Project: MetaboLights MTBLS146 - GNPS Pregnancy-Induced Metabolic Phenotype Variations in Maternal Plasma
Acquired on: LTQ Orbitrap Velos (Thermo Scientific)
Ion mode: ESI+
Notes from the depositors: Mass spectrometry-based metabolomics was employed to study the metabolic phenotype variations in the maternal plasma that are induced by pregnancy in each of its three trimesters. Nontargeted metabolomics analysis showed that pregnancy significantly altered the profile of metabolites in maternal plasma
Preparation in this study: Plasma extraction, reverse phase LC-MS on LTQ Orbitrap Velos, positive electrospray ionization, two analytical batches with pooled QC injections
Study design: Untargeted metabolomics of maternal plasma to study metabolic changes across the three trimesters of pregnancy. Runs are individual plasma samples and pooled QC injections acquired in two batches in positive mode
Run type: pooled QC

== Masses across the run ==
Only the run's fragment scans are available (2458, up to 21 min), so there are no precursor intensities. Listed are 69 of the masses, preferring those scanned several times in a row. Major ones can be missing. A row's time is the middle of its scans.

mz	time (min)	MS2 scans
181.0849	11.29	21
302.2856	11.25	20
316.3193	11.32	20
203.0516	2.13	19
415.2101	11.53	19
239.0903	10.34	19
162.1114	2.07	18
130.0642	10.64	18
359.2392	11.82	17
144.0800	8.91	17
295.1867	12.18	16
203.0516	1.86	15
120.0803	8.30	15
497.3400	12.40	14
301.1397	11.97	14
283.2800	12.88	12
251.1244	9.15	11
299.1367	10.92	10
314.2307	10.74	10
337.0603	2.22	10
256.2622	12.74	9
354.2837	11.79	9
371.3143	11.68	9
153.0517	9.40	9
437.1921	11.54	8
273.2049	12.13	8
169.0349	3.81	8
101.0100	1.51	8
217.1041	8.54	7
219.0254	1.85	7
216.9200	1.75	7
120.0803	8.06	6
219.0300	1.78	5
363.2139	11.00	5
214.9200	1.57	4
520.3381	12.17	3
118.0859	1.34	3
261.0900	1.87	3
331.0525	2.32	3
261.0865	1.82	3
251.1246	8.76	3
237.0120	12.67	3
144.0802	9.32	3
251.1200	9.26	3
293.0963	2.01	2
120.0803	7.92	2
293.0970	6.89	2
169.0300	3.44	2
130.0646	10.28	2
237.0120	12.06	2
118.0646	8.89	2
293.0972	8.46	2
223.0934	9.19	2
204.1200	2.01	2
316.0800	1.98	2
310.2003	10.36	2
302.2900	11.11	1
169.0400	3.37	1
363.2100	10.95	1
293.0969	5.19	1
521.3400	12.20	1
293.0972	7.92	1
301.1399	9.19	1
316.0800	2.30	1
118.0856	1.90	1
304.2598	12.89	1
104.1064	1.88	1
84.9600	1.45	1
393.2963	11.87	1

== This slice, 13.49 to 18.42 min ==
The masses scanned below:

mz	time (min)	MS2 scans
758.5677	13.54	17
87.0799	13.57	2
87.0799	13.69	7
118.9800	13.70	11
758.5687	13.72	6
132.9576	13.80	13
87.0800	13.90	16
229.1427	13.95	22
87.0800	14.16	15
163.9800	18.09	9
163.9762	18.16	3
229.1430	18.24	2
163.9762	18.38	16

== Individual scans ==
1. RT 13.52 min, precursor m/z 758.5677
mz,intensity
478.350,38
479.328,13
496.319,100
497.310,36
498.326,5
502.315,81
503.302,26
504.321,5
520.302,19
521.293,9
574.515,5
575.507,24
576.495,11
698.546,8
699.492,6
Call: Best ion formula, uncertain: C42H81NO8P+. This scan alone may not settle the call. Estimated probability 0.67.
Annotated peaks:
  699.492 C39H72O8P+
  698.546 C40H77NO6P+
  575.507 C37H67O4+
  520.302 C25H47NO8P+

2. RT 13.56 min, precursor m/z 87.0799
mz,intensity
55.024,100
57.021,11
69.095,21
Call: Best ion formula, uncertain: C5H11O+. This scan alone may not settle the call. Some main peaks are unassigned, so the spectrum may be mixed.

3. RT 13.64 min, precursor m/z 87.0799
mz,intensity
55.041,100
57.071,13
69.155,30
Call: Best ion formula, uncertain: C5H11O+. This scan alone may not settle the call. Some main peaks are unassigned, so the spectrum may be mixed.

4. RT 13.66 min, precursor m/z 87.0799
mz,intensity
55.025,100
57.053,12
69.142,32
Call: The ion is C5H11O+. This scan alone may not settle the call. Some main peaks are unassigned, so the spectrum may be mixed.

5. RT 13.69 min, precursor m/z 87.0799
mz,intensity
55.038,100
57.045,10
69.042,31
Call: Best ion formula, uncertain: C5H11O+. Some main peaks are unassigned, so the spectrum may be mixed.

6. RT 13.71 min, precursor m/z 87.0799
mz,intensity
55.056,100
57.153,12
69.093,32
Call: Best ion formula, uncertain: C5H11O+. This scan alone may not settle the call. Some main peaks are unassigned, so the spectrum may be mixed.

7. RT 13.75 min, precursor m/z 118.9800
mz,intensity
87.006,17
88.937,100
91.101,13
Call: Reads as inorganic or metal-containing ion. This scan alone may not settle the call. Estimated probability 0.78.

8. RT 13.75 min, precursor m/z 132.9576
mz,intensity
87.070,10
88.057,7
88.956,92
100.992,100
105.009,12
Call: Reads as inorganic or metal-containing ion. This scan alone may not settle the call. Estimated probability 0.77.

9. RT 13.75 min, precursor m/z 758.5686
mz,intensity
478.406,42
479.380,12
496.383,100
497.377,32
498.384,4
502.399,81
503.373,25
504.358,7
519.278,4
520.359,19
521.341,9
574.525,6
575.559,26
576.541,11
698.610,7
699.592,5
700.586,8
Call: Best ion formula, uncertain: C42H81NO8P+. This scan alone may not settle the call. Estimated probability 0.83.
Annotated peaks:
  502.399 C28H57NO4P+
  497.377 C29H54O4P+

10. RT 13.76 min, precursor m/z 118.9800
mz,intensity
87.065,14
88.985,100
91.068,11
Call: Reads as inorganic or metal-containing ion. This scan alone may not settle the call. Estimated probability 0.78.

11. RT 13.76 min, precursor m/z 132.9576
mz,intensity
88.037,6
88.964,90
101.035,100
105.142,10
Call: Reads as inorganic or metal-containing ion. This scan alone may not settle the call. Estimated probability 0.77.

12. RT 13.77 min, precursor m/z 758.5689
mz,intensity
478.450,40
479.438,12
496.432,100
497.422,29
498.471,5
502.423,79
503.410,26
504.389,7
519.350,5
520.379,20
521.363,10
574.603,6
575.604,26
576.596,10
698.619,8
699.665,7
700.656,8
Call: Best ion formula, uncertain: C42H81NO8P+. This scan alone may not settle the call. Estimated probability 0.68.
Annotated peaks:
  521.363 C27H54O7P+
  520.379 C27H55NO6P+
  503.410 C32H55O4+
  502.423 C32H56NO3+
  498.471 C34H60NO+
  497.422 C30H57O5+

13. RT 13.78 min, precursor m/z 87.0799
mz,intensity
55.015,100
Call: Best ion formula, uncertain: C5H11O+. Some main peaks are unassigned, so the spectrum may be mixed.

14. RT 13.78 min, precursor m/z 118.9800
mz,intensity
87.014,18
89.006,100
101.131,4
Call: Reads as inorganic or metal-containing ion. This scan alone may not settle the call. Estimated probability 0.78.

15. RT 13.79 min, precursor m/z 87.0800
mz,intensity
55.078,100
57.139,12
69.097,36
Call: The ion is C5H11O+. This scan alone may not settle the call. Some main peaks are unassigned, so the spectrum may be mixed.

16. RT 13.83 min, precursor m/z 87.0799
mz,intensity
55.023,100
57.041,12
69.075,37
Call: The ion is C5H11O+. This scan alone may not settle the call. Some main peaks are unassigned, so the spectrum may be mixed.

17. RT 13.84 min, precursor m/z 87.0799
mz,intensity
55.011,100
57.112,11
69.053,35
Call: The ion is C5H11O+. This scan alone may not settle the call. Some main peaks are unassigned, so the spectrum may be mixed.

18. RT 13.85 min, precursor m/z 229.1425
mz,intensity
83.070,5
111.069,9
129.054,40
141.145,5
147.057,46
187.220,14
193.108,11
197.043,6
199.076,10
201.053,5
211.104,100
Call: Best ion formula, uncertain: C12H21O4+. This scan alone may not settle the call. Some main peaks are unassigned, so the spectrum may be mixed.

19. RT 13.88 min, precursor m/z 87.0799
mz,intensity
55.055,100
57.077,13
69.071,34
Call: Likely formula C5H10O ([M+H]+, ion C5H11O+). Estimated probability 0.95. Class: Organooxygen compounds.
Annotated peaks:
  69.071 C5H9+
  55.055 C4H7+
Possible structures for C5H10O [M+H]+ (probability):
  Isovaleraldehyde, CC(C)CC=O: 0.17
  2-methylbutanal, CCC(C)C=O: 0.09
  2-methyl-3-buten-2-ol, C=CC(C)(C)O: 0.06
  2-penten-1-ol, CCC=CCO: 0.04
  not listed: 0.64

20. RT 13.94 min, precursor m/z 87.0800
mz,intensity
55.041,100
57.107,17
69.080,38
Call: Best ion formula, uncertain: C5H11O+. Some main peaks are unassigned, so the spectrum may be mixed.

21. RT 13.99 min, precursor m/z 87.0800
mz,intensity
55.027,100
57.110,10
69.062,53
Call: Best ion formula, uncertain: C5H11O+. Some main peaks are unassigned, so the spectrum may be mixed.

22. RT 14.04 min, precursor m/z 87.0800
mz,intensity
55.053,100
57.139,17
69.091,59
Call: Likely formula C5H10O ([M+H]+, ion C5H11O+). This scan alone may not settle the call. Estimated probability 0.74.
Annotated peaks:
  55.053 C4H7+
Possible structures for C5H10O [M+H]+ (probability):
  Isovaleraldehyde, CC(C)CC=O: 0.26
  2-methylbutanal, CCC(C)C=O: 0.04
  3-Pentanone, CCC(=O)CC: 0.03
  not listed: 0.67

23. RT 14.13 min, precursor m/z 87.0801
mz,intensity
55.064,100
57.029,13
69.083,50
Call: Best ion formula, uncertain: C5H11O+. This scan alone may not settle the call. Some main peaks are unassigned, so the spectrum may be mixed.

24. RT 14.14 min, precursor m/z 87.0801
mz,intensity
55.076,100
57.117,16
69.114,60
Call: The ion is C5H11O+. This scan alone may not settle the call. Some main peaks are unassigned, so the spectrum may be mixed.

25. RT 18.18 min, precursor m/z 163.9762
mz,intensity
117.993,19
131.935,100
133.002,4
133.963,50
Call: Reads as inorganic or metal-containing ion. This scan alone may not settle the call. Estimated probability 0.68.

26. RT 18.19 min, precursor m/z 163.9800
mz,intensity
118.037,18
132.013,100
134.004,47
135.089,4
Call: Reads as inorganic or metal-containing ion. This scan alone may not settle the call. Estimated probability 0.78.

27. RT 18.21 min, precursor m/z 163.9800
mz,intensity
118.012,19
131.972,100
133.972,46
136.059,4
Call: Reads as inorganic or metal-containing ion. This scan alone may not settle the call. Estimated probability 0.78.

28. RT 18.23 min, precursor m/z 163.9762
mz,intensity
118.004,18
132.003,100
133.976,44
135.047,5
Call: Reads as inorganic or metal-containing ion. This scan alone may not settle the call. Estimated probability 0.74.

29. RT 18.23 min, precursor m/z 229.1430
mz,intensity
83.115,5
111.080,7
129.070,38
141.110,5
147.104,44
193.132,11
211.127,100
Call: Best ion formula, uncertain: C12H21O4+. This scan alone may not settle the call. Some main peaks are unassigned, so the spectrum may be mixed.

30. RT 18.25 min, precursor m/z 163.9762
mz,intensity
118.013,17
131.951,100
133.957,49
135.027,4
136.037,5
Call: Reads as inorganic or metal-containing ion. This scan alone may not settle the call. Estimated probability 0.71.

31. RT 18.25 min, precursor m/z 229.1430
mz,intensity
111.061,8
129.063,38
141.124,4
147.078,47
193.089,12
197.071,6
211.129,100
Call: Best ion formula, uncertain: C12H21O4+. This scan alone may not settle the call.

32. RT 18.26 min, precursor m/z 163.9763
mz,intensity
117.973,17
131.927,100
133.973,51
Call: Reads as inorganic or metal-containing ion. This scan alone may not settle the call. Estimated probability 0.78.

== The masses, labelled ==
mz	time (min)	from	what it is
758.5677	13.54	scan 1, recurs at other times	tentatively C42H81NO8P+ (perhaps background, or a peak's tail)
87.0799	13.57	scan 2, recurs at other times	tentatively C5H11O+ (the spectrum may be mixed) (perhaps background, or a peak's tail)
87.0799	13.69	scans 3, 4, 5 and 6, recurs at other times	tentatively C5H11O+ (the spectrum may be mixed) (perhaps background, or a peak's tail)
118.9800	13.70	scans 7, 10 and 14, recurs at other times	probably an inorganic or metal-containing ion (perhaps background, or a peak's tail)
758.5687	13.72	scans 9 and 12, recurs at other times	tentatively C42H81NO8P+ (perhaps background, or a peak's tail)
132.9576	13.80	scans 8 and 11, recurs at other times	probably an inorganic or metal-containing ion (perhaps background, or a peak's tail)
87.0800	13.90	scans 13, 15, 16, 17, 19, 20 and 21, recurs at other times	probably C5H10O [M+H]+ (perhaps background, or a peak's tail)
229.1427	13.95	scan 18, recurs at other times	tentatively C12H21O4+ (the spectrum may be mixed) (perhaps background, or a peak's tail)
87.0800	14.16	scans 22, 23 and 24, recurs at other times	probably C5H10O [M+H]+ (perhaps background, or a peak's tail)
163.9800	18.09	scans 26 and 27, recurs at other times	probably an inorganic or metal-containing ion (perhaps background, or a peak's tail)
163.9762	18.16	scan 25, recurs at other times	probably an inorganic or metal-containing ion (perhaps background, or a peak's tail)
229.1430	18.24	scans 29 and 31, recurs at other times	tentatively C12H21O4+ (the spectrum may be mixed) (perhaps background, or a peak's tail)
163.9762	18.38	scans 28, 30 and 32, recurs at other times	probably an inorganic or metal-containing ion (perhaps background, or a peak's tail)